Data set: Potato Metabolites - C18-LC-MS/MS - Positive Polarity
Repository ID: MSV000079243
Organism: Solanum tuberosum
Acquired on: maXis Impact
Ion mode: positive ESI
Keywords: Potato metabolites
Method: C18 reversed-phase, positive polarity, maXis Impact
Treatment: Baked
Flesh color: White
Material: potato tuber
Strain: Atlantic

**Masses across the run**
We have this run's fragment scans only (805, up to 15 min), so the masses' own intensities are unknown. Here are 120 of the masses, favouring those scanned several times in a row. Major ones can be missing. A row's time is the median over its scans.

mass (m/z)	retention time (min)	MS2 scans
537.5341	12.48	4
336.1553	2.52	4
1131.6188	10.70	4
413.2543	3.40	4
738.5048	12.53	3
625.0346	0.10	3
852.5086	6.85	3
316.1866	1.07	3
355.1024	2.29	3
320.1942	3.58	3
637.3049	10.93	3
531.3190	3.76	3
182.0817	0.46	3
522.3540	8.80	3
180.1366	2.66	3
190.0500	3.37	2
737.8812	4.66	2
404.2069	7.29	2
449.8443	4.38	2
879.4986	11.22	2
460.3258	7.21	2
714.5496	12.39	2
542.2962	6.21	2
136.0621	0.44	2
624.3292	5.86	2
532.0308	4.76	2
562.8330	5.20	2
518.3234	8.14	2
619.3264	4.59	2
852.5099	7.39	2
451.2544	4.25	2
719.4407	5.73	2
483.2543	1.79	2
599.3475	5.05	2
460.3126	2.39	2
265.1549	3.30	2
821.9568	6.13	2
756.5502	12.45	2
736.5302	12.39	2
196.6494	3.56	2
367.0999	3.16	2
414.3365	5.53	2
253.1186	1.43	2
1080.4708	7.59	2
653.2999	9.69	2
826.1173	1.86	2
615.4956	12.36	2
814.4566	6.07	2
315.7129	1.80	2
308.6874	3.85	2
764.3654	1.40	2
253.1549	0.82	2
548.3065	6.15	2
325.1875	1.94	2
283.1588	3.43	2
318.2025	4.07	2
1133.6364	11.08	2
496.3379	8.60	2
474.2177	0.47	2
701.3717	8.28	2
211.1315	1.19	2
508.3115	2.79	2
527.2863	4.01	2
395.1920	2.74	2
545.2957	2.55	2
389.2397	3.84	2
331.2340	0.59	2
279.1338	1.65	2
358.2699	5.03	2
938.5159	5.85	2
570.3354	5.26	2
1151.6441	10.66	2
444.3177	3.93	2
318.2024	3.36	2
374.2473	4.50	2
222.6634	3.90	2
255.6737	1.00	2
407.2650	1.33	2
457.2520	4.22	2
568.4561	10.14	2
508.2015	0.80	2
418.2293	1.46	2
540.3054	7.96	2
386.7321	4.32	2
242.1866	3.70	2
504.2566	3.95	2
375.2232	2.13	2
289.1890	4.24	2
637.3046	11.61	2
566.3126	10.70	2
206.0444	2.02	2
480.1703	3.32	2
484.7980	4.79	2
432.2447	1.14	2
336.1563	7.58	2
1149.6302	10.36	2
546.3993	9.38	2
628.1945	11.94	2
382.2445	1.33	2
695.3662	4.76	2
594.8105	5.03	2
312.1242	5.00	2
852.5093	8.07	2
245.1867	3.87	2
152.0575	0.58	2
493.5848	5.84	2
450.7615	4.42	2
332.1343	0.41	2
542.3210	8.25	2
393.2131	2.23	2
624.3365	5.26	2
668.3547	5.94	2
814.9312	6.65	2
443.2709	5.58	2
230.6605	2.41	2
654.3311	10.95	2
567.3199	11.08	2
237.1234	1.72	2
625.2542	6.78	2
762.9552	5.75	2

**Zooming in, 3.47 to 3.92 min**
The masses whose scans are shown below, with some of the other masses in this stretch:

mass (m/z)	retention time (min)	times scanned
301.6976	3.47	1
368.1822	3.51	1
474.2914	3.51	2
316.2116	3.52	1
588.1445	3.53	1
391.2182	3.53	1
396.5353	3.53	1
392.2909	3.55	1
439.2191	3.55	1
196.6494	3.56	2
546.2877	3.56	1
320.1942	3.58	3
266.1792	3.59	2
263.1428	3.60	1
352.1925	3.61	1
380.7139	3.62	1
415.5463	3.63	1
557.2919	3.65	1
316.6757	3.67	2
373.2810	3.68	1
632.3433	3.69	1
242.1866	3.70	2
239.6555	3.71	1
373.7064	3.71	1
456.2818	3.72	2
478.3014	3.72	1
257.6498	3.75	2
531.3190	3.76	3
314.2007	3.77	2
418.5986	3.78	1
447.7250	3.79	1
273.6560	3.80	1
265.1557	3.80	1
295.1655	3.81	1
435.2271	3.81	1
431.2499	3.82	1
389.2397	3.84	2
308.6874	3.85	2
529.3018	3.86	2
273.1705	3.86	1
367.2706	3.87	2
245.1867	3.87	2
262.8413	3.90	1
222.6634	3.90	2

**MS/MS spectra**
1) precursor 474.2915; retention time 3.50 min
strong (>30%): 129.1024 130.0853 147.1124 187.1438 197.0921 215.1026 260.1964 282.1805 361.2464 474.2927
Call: C21H40N5O7+; most likely C21H39N5O7 as [M+H]+. No structure assigned. Likely class: Carboxylic acids and derivatives.
Annotated peaks:
  474.2927: C21H40N5O7+ precursor
  361.2464: C16H33N4O5+
  282.1805: C14H24N3O3+
  260.1964: C12H26N3O3+
  215.1026: C9H15N2O4+
  197.0921: C9H13N2O3+
  187.1438: C9H19N2O2+
  147.1124: C6H15N2O2+
Possible structures for C21H39N5O7 [M+H]+ (probability):
  CC(=O)NC(C)C(=O)NC(C(=O)NC(CC(C)C)C(=O)NC(CCCCN)C(=O)O)C(C)O (in silico) 13%
  other 87%

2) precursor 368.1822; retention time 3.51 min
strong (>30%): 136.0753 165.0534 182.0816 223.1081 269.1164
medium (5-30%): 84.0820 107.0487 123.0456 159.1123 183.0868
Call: Best ion formula, uncertain: C17H26N3O6+.
Annotated peaks:
  223.1081: C11H15N2O3+
  182.0816: C9H12NO3+
  159.1123: C7H15N2O2+
  136.0753: C8H10NO+
  107.0487: C7H7O+
  84.0820: C5H10N+
Possible structures for C17H25N3O6 [M+H]+ (probability):
  Ser-Val-Tyr, CC(C)C(NC(=O)C(N)CO)C(=O)NC(Cc1ccc(O)cc1)C(=O)O 8%
  Val-Ser-Tyr, CC(C)C(N)C(=O)NC(CO)C(=O)NC(Cc1ccc(O)cc1)C(=O)O 6%
  Ser-Tyr-Val, CC(C)C(NC(=O)C(Cc1ccc(O)cc1)NC(=O)C(N)CO)C(=O)O 3%
  other 83%

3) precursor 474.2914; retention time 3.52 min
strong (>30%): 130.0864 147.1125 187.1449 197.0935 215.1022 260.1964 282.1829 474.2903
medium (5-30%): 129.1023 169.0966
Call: C21H40N5O7+; most likely C21H39N5O7 as [M+H]+. No structure assigned. Likely class: Carboxylic acids and derivatives.
Annotated peaks:
  474.2903: C21H40N5O7+ precursor
  260.1964: C12H26N3O3+
  215.1022: C9H15N2O4+
  197.0935: C9H13N2O3+
  187.1449: C9H19N2O2+
  169.0966: C8H13N2O2+
  147.1125: C6H15N2O2+
  130.0864: C6H12NO2+
Possible structures for C21H39N5O7 [M+H]+ (probability):
  CC(=O)NC(C)C(=O)NC(C(=O)NC(CC(C)C)C(=O)NC(CCCCN)C(=O)O)C(C)O (in silico) 13%
  other 87%

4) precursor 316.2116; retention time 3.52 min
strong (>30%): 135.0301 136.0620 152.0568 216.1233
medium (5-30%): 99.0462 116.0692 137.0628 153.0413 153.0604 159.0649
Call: C16H30NO5+; most likely C16H29NO5 as [M+H]+. No structure assigned. This scan alone may not settle the call.
Annotated peaks:
  216.1233: C10H18NO4+
  159.0649: C7H11O4+
  152.0568: C4H10NO5+
  135.0301: C4H7O5+
  116.0692: C5H10NO2+
Possible structures for C16H29NO5 [M+H]+ (probability):
  COC(=O)CCC(=O)OCCN1C(C)(C)CC(O)CC1(C)C 31%
  C=C(CC(=O)OC)OOCCN1C(C)(C)CC(O)CC1(C)C 6%
  other 63%

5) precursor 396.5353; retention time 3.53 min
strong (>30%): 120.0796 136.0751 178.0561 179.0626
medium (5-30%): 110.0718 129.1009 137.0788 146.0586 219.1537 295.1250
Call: Formula: undetermined. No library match.

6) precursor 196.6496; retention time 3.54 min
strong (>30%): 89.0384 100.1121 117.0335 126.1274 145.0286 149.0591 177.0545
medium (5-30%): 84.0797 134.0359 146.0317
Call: Formula: undetermined. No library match.

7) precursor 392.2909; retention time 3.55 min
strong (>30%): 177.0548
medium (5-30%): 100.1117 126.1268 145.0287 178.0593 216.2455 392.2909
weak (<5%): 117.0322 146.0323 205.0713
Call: C22H38N3O3+; most likely C22H37N3O3 as [M+H]+. No structure assigned.
Annotated peaks:
  392.2909: C22H38N3O3+ precursor
  216.2455: C12H30N3+
  177.0548: C10H9O3+
  145.0287: C9H5O2+
  126.1268: C8H16N+
  100.1117: C6H14N+
Possible structures for C22H37N3O3 [M+H]+ (probability):
  COc1cc(C=CC(=O)N(CCCCN(C)C)CCCCN(C)C)ccc1O (in silico) 21%
  other 79%

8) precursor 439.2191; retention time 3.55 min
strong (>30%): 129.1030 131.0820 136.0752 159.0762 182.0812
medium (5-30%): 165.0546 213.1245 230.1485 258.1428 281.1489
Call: C20H31N4O7+; most likely C20H30N4O7 as [M+H]+. No structure assigned. Likely class: Polypeptides.
Annotated peaks:
  281.1489: C14H21N2O4+
  258.1428: C11H20N3O4+
  230.1485: C10H20N3O3+
  213.1245: C10H17N2O3+
  182.0812: C9H12NO3+
  165.0546: C9H9O3+
  159.0762: C6H11N2O3+
  136.0752: C8H10NO+
  131.0820: C5H11N2O2+
Possible structures for C20H30N4O7 [M+H]+ (probability):
  CC(C)C(NC(=O)CNC(=O)C(N)C(C)O)C(=O)NC(Cc1ccc(O)cc1)C(=O)O (in silico) 18%
  other 82%

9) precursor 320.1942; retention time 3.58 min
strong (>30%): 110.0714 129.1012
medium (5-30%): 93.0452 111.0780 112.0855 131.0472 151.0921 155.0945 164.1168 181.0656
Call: Formula: undetermined. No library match.

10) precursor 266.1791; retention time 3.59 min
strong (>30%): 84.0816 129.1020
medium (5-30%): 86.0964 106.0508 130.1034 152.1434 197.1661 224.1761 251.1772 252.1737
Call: Small ions: 86.0964 C5H12N+. Formula: undetermined. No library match.

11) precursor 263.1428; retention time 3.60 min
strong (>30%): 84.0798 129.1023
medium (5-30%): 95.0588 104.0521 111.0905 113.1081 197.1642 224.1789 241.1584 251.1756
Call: Small ions: 113.1081 C6H13N2+, 84.0798 C5H10N+. Tentative formulas, best first: C11H23N2O3S+ 0.40. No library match.

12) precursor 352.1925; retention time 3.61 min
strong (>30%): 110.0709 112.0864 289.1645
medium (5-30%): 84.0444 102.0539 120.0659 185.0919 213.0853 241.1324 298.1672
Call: Small ions: 102.0539 C4H8NO2+, 84.0444 C4H6NO+. Formula: undetermined. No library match.

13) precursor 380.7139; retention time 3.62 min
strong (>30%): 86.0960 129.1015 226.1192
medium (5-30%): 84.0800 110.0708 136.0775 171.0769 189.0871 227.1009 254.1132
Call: Small ions: 86.0960 C5H12N+, 84.0800 C5H10N+. Formula: undetermined. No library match.

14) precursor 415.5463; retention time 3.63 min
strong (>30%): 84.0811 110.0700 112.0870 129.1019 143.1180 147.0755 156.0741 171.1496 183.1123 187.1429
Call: Small ions: 147.0755 C5H11N2O3+, 84.0811 C5H10N+. Formula: undetermined. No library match.

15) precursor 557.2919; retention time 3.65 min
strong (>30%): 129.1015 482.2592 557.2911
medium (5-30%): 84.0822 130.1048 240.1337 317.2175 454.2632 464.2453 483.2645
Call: Losses from the precursor: C2H5NO2 to 482.2592. Small ions: 84.0822 C5H10N+. Formula: undetermined. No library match.

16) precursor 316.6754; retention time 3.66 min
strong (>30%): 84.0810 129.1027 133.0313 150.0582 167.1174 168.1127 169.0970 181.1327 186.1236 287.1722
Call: Small ions: 84.0810 C5H10N+. Formula: undetermined. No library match.

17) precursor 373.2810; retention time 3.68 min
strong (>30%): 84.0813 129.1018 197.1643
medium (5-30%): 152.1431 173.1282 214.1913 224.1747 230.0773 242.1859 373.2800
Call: Tentatively Leu-Lys-Leu, CC(C)CC(N)C(=O)NC(CCCCN)C(=O)NC(CC(C)C)C(=O)O or a related isomer (C18H36N4O4, [M+H]+).
Annotated peaks:
  373.2800: C18H37N4O4+ precursor
  242.1859: C12H24N3O2+
  224.1747: C12H22N3O+
  214.1913: C11H24N3O+
  197.1643: C11H21N2O+
  173.1282: C8H17N2O2+
  152.1431: C10H18N+
  84.0813: C5H10N+

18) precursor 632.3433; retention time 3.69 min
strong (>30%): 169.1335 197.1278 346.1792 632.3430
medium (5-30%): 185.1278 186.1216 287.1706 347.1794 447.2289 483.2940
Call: C27H50N7O8S+; most likely C27H49N7O8S as [M+H]+. No structure assigned.
Annotated peaks:
  632.3430: C27H50N7O8S+ precursor
  287.1706: C12H23N4O4+
  197.1278: C10H17N2O2+
  185.1278: C9H17N2O2+
  169.1335: C9H17N2O+

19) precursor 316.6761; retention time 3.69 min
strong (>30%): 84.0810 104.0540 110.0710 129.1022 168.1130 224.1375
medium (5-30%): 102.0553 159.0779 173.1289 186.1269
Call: Small ions: 102.0553 C4H8NO2+, 84.0810 C5H10N+. Formula: undetermined. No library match.

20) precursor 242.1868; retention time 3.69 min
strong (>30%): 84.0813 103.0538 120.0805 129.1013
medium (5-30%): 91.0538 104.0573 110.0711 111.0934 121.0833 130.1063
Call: Small ions: 84.0813 C5H10N+. Tentative formulas, best first: C12H24N3O2+ 0.31. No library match.

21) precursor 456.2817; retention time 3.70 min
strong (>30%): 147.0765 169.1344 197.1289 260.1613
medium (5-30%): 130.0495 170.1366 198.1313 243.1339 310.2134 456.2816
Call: C21H38N5O6+; most likely C21H37N5O6 as [M+H]+. No structure assigned. Likely class: Polypeptides.
Annotated peaks:
  456.2816: C21H38N5O6+ precursor
  310.2134: C16H28N3O3+
  260.1613: C11H22N3O4+
  243.1339: C11H19N2O4+
  197.1289: C10H17N2O2+
  169.1344: C9H17N2O+
  147.0765: C5H11N2O3+
  130.0495: C5H8NO3+
Possible structures for C21H37N5O6 [M+H]+ (probability):
  CC(C)CC(NC(=O)C(NC(=O)C1CCCN1)C(C)C)C(=O)NC(CCC(N)=O)C(=O)O (in silico) 14%
  CCC(C)C(NC(=O)C(NC(=O)C1CCCN1)C(C)C)C(=O)NC(CCC(N)=O)C(=O)O (in silico) 7%
  other 79%

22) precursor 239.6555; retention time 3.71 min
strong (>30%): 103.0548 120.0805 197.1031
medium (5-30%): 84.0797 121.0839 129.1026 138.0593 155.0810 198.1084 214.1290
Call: Formula: undetermined. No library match.

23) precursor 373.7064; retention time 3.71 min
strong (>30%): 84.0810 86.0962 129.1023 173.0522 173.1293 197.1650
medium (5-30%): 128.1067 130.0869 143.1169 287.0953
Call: Small ions: 86.0962 C5H12N+, 84.0810 C5H10N+. Formula: undetermined. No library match.

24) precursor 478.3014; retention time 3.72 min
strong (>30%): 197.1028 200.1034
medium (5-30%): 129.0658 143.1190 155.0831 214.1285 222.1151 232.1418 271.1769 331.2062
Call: Small ions: 143.1190 C7H15N2O+. Formula: undetermined. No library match.

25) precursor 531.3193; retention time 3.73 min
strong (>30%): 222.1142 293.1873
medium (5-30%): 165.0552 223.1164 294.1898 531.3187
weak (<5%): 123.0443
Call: [M+H]+ of C28H42N4O6, probably Kukoamine A, O=C(CCc1ccc(O)c(O)c1)NCCCNCCCCNCCCNC(=O)CCc1ccc(O)c(O)c1. Likely class: Phenols.
Annotated peaks:
  531.3187: C28H43N4O6+ precursor
  293.1873: C16H25N2O3+ (*CCCCNCCCNC(=O)CCc1ccc(O)c(O)c1)
  222.1142: C12H16NO3+ (*CCCNC(=O)CCc1ccc(O)c(O)c1)
  165.0552: C9H9O3+ (*C(=O)CCc1ccc(O)c(O)c1)
Possible structures for C28H42N4O6 [M+H]+ (probability):
  Kukoamine A, O=C(CCc1ccc(O)c(O)c1)NCCCNCCCCNCCCNC(=O)CCc1ccc(O)c(O)c1 80%
  Kukoamine B, NCCCN(CCCCNCCCNC(=O)CCc1ccc(O)c(O)c1)C(=O)CCc1ccc(O)c(O)c1 14%
  other 6%

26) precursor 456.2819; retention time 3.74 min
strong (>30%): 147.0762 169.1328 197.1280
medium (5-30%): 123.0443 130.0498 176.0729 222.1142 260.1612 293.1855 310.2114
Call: C21H38N5O6+; most likely C21H37N5O6 as [M+H]+. No structure assigned.
Annotated peaks:
  293.1855: C16H25N2O3+
  260.1612: C11H22N3O4+
  222.1142: C12H16NO3+
  197.1280: C10H17N2O2+
  169.1328: C9H17N2O+
  147.0762: C5H11N2O3+
  130.0498: C5H8NO3+
  123.0443: C7H7O2+

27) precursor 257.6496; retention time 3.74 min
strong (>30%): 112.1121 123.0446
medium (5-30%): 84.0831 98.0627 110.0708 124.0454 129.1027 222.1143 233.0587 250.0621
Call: Formula: undetermined. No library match.

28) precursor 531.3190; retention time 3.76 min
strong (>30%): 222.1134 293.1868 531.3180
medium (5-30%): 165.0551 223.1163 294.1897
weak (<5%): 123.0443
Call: [M+H]+ of C28H42N4O6, probably Kukoamine A, O=C(CCc1ccc(O)c(O)c1)NCCCNCCCCNCCCNC(=O)CCc1ccc(O)c(O)c1. Likely class: Phenols.
Annotated peaks:
  531.3180: C28H43N4O6+ precursor
  293.1868: C16H25N2O3+ (*CCCCNCCCNC(=O)CCc1ccc(O)c(O)c1)
  222.1134: C12H16NO3+ (*CCCNC(=O)CCc1ccc(O)c(O)c1)
  165.0551: C9H9O3+ (*C(=O)CCc1ccc(O)c(O)c1)
Possible structures for C28H42N4O6 [M+H]+ (probability):
  Kukoamine A, O=C(CCc1ccc(O)c(O)c1)NCCCNCCCCNCCCNC(=O)CCc1ccc(O)c(O)c1 80%
  Kukoamine B, NCCCN(CCCCNCCCNC(=O)CCc1ccc(O)c(O)c1)C(=O)CCc1ccc(O)c(O)c1 14%
  other 6%

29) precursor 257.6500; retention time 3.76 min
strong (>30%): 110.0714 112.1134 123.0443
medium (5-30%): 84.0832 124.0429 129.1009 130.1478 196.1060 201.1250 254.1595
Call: Formula: undetermined. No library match.

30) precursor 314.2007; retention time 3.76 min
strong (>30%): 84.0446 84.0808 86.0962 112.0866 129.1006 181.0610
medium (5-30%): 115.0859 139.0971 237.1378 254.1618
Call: Small ions: 115.0859 C5H11N2O+, 86.0962 C5H12N+, 84.0808 C5H10N+, 84.0446 C4H6NO+. Formula: undetermined. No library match.

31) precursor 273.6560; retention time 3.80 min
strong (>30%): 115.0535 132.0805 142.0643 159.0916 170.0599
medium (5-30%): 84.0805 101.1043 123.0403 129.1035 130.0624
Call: Formula: undetermined. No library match.

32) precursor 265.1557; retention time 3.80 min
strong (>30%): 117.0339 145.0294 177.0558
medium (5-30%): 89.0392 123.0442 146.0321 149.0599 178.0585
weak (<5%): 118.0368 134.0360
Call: C14H20N2O3, seen as [M+H]+. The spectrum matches Feruloylputrescine, COc1cc(C=CC(=O)NCCCCN)ccc1O (MSI level 2). Regioisomers cannot be ruled out by MS2. Compound class: Phenylpropanoids and polyketides > Cinnamic acids and derivatives.
Annotated peaks:
  177.0558: C10H9O3+ feruloyl acylium
  149.0599: C9H9O2+ (*C=Cc1ccc(O)c(OC)c1)
  145.0294: C9H5O2+
  117.0339: C8H5O+
  89.0392: C7H5+

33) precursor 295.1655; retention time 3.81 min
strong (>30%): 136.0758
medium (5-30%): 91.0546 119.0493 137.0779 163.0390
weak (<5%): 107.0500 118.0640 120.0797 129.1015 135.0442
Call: [M+H]+ of C15H22N2O4: H-Tyr-Leu-OH, CC(C)CC(NC(=O)C(N)Cc1ccc(O)cc1)C(=O)O, or an isomer much like it. Likely class: Carboxylic acids and derivatives.
Annotated peaks:
  163.0390: C9H7O3+
  136.0758: C8H10NO+
  119.0493: C8H7O+
  91.0546: C7H7+
Possible structures for C15H22N2O4 [M+H]+ (probability):
  H-Tyr-Leu-OH, CC(C)CC(NC(=O)C(N)Cc1ccc(O)cc1)C(=O)O 40%
  H-Tyr-Ile-OH, CCC(C)C(NC(=O)C(N)Cc1ccc(O)cc1)C(=O)O 9%
  other 51%

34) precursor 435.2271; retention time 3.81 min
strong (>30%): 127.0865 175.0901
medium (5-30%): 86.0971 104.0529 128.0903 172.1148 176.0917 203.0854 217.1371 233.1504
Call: C18H35N4O6S+; most likely C18H34N4O6S as [M+H]+. No structure assigned. Likely class: Polypeptides.
Annotated peaks:
  233.1504: C10H21N2O4+
  217.1371: C10H21N2OS+
  175.0901: C7H15N2OS+
  172.1148: C9H18NS+
  127.0865: C6H11N2O+
  104.0529: C4H10NS+
  86.0971: C5H12N+
Possible structures for C18H34N4O6S [M+H]+ (probability):
  CSCCC(NC(=O)C(C)N)C(=O)NC(CC(C)C)C(=O)NC(C(=O)O)C(C)O (in silico) 9%
  CCC(C)C(NC(=O)C(CCSC)NC(=O)C(C)N)C(=O)NC(C(=O)O)C(C)O (in silico) 4%
  other 87%

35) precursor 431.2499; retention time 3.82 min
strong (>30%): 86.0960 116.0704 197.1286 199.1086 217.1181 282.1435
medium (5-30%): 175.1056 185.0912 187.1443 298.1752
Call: C19H35N4O7+; most likely C19H34N4O7 as [M+H]+. No structure assigned.
Annotated peaks:
  298.1752: C14H24N3O4+
  282.1435: C13H20N3O4+
  217.1181: C9H17N2O4+
  199.1086: C9H15N2O3+
  197.1286: C10H17N2O2+
  187.1443: C9H19N2O2+
  185.0912: C8H13N2O3+
  116.0704: C5H10NO2+
  86.0960: C5H12N+
Possible structures for C19H34N4O7 [M+H]+ (probability):
  CC(C)CC(N)C(=O)NC(C(=O)NC(C(=O)N1CCCC1C(=O)O)C(C)O)C(C)O (in silico) 7%
  CCC(C)C(N)C(=O)NC(C(=O)NC(C(=O)N1CCCC1C(=O)O)C(C)O)C(C)O (in silico) 4%
  other 89%

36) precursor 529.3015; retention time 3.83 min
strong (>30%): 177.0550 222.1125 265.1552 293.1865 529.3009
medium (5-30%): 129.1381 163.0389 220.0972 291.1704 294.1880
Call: The ion is C28H41N4O6+.
Annotated peaks:
  529.3009: C28H41N4O6+ precursor
  293.1865: C16H25N2O3+
  291.1704: C16H23N2O3+
  265.1552: C14H21N2O3+
  222.1125: C12H16NO3+
  220.0972: C12H14NO3+
  177.0550: C10H9O3+
  163.0389: C9H7O3+
  129.1381: C7H17N2+

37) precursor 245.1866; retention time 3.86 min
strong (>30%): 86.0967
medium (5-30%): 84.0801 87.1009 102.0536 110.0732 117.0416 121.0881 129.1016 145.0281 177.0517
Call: C12H25N2O3+; most likely C12H24N2O3 as [M+H]+. No structure assigned.
Annotated peaks:
  102.0536: C4H8NO2+
  86.0967: C5H12N+
  84.0801: C5H10N+
Possible structures for C12H24N2O3 [M+H]+ (probability):
  Leucylleucine, CC(C)CC(N)C(=O)NC(CC(C)C)C(=O)O 9%
  H-Leu-Ile-OH, CCC(C)C(NC(=O)C(N)CC(C)C)C(=O)O 4%
  other 87%

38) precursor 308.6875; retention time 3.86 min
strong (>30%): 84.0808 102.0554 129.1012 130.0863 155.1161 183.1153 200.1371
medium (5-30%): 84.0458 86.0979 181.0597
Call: Small ions: 102.0554 C4H8NO2+, 86.0979 C5H12N+, 84.0808 C5H10N+, 84.0458 C4H6NO+. Formula: undetermined. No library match.

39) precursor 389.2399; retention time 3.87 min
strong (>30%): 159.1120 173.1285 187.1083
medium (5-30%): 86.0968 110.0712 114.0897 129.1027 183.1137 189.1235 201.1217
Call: C17H33N4O6+; most likely C17H32N4O6 as [M+H]+. No structure assigned.
Annotated peaks:
  201.1217: C9H17N2O3+
  189.1235: C8H17N2O3+
  187.1083: C8H15N2O3+
  183.1137: C9H15N2O2+
  173.1285: C8H17N2O2+
  159.1120: C7H15N2O2+
  110.0712: C5H8N3+
  86.0968: C5H12N+
Possible structures for C17H32N4O6 [M+H]+ (probability):
  CCC(C)C(NC(=O)C(N)CO)C(=O)NC(C(=O)NC(C)C(=O)O)C(C)C 10%
  CC(C)CC(N)C(=O)NC(CO)C(=O)NC(C(=O)NC(C)C(=O)O)C(C)C (in silico) 5%
  CCC(C)C(N)C(=O)NC(CO)C(=O)NC(C(=O)NC(C)C(=O)O)C(C)C (in silico) 3%
  other 82%

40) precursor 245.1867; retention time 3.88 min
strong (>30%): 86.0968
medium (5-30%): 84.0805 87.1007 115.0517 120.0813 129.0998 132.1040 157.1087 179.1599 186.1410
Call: C12H25N2O3+; most likely C12H24N2O3 as [M+H]+. No structure assigned. Likely class: Carboxylic acids and derivatives.
Annotated peaks:
  115.0517: C4H7N2O2+
  86.0968: C5H12N+
  84.0805: C5H10N+

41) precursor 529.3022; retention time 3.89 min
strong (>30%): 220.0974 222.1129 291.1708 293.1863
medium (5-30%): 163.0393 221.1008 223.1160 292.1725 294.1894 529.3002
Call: C28H41N4O6+; most likely C28H40N4O6 as [M+H]+. No structure assigned. Likely class: Phenols.
Annotated peaks:
  529.3002: C28H41N4O6+ precursor
  293.1863: C16H25N2O3+
  291.1708: C16H23N2O3+
  222.1129: C12H16NO3+
  220.0974: C12H14NO3+
  163.0393: C9H7O3+

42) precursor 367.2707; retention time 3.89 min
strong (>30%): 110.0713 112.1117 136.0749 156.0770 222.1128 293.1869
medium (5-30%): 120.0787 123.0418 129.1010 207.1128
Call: Tentatively NCCCNCCCCNCCCNC(=O)CCc1ccc(O)c(O)c1 (C19H34N4O3, [M+H]+). Likely class: Phenols. This scan alone may not settle the call.
Annotated peaks:
  293.1869: C16H25N2O3+
  222.1128: C12H16NO3+
  207.1128: C11H15N2O2+
  156.0770: C6H10N3O2+
  136.0749: C8H10NO+
  112.1117: C7H14N+
  110.0713: C5H8N3+
Possible structures for C19H34N4O3 [M+H]+ (probability):
  NCCCNCCCCNCCCNC(=O)CCc1ccc(O)c(O)c1 69%
  NCCCNCCCCN(CCCN)C(=O)CCc1ccc(O)c(O)c1 4%
  other 27%

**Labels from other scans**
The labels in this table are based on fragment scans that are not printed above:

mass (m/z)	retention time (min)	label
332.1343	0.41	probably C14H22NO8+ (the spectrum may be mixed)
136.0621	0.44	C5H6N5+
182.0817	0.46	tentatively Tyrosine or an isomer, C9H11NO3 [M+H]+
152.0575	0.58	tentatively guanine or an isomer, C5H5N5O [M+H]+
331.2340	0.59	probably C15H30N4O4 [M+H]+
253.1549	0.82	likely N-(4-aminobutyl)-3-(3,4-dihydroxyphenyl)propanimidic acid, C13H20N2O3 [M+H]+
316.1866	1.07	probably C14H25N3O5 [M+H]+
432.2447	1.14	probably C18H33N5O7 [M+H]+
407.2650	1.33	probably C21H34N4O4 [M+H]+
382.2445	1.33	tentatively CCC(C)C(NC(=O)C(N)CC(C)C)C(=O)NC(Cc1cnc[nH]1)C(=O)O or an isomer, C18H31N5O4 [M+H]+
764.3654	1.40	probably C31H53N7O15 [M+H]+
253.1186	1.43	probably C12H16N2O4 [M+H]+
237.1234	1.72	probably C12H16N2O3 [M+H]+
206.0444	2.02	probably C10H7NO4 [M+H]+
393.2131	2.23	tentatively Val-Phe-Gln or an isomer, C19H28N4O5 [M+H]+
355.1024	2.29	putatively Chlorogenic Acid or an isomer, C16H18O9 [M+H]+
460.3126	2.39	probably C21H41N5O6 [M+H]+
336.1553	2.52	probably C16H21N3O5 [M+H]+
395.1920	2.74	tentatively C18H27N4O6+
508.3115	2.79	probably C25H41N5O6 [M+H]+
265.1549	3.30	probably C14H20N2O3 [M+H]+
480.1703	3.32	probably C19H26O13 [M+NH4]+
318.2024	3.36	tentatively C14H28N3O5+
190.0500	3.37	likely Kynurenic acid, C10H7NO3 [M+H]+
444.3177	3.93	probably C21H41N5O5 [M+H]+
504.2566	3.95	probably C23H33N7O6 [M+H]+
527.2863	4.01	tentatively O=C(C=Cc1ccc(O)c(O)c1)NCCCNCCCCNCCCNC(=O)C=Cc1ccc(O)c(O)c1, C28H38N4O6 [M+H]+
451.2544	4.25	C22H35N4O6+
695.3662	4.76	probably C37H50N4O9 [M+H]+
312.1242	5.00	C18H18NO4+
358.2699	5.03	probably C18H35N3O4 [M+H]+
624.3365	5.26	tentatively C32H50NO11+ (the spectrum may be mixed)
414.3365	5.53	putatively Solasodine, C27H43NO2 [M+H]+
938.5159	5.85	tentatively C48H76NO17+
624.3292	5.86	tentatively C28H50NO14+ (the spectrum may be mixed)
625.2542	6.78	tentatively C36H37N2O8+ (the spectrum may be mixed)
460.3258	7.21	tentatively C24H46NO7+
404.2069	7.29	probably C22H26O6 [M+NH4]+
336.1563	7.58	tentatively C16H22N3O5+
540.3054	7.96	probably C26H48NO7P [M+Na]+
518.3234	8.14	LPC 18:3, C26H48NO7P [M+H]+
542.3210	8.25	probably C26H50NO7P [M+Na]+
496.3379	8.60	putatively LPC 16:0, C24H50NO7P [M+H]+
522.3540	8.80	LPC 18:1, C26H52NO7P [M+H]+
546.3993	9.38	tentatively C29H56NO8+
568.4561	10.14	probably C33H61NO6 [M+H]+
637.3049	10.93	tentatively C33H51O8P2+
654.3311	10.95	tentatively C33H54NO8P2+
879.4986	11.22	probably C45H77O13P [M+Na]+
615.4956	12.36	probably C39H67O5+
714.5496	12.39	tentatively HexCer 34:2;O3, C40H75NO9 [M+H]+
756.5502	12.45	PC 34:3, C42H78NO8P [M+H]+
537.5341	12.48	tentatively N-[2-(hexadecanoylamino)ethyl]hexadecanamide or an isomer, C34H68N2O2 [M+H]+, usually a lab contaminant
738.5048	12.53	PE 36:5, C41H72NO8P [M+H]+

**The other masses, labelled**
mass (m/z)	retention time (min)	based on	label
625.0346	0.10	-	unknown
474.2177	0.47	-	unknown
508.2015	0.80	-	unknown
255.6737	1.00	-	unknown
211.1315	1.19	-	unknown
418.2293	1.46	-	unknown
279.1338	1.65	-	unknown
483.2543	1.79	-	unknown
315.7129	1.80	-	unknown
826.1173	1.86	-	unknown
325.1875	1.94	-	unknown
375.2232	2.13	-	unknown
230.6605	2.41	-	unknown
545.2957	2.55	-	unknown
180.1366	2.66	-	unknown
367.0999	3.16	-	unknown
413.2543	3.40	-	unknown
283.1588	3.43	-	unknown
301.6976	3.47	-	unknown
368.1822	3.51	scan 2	tentatively C17H26N3O6+
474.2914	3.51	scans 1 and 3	probably C21H39N5O7 [M+H]+
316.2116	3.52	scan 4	probably C16H29NO5 [M+H]+
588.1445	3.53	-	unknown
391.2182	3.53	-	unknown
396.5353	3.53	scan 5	unknown
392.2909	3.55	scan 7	probably C22H37N3O3 [M+H]+
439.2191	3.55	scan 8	probably C20H30N4O7 [M+H]+
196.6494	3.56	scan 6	unknown
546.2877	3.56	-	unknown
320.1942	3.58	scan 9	unknown
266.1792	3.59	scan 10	unknown
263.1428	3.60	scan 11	unknown
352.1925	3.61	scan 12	unknown
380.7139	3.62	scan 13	unknown
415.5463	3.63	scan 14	unknown
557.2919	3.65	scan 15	unknown
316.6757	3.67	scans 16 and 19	unknown
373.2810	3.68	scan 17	tentatively Leu-Lys-Leu or an isomer, C18H36N4O4 [M+H]+
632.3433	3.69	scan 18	probably C27H49N7O8S [M+H]+
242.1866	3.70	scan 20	unknown
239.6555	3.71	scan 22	unknown
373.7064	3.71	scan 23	unknown
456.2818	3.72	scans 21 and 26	probably C21H37N5O6 [M+H]+
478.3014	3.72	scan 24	unknown
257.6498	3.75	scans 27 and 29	unknown
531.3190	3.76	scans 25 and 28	likely Kukoamine A, C28H42N4O6 [M+H]+
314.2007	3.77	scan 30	unknown
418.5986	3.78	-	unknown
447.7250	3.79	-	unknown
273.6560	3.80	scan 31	unknown
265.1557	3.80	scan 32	putatively Feruloylputrescine, C14H20N2O3 [M+H]+
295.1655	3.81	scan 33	H-Tyr-Leu-OH or an isomer, C15H22N2O4 [M+H]+
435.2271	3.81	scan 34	probably C18H34N4O6S [M+H]+
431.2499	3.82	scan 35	probably C19H34N4O7 [M+H]+
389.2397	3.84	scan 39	probably C17H32N4O6 [M+H]+
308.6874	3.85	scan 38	unknown
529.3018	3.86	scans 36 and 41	probably C28H40N4O6 [M+H]+
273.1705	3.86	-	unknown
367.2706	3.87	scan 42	tentatively NCCCNCCCCNCCCNC(=O)CCc1ccc(O)c(O)c1, C19H34N4O3 [M+H]+
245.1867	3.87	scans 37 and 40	probably C12H24N2O3 [M+H]+
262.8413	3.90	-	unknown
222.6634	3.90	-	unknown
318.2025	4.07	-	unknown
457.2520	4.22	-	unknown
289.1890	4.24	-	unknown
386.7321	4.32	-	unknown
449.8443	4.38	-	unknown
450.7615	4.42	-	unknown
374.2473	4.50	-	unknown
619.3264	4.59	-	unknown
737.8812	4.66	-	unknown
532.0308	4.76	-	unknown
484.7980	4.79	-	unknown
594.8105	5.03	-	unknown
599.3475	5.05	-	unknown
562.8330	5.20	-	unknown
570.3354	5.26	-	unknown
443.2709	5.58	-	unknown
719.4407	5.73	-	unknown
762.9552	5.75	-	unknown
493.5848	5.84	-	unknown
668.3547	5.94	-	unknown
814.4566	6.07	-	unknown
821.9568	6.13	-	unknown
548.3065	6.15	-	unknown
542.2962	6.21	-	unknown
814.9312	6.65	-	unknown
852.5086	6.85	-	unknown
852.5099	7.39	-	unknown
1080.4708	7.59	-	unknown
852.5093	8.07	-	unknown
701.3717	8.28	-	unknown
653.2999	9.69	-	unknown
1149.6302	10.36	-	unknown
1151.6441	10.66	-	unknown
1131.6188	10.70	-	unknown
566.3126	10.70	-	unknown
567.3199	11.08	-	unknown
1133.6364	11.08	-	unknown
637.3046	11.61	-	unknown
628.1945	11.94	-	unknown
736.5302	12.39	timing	probably [M+Na]+ of the molecule that gives 714.5496 (tentatively HexCer 34:2;O3)

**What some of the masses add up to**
- At 12.39 min, 2 masses probably come from one molecule, tentatively HexCer 34:2;O3 (C40H75NO9): 714.5496 [M+H]+ and 736.5302 [M+Na]+.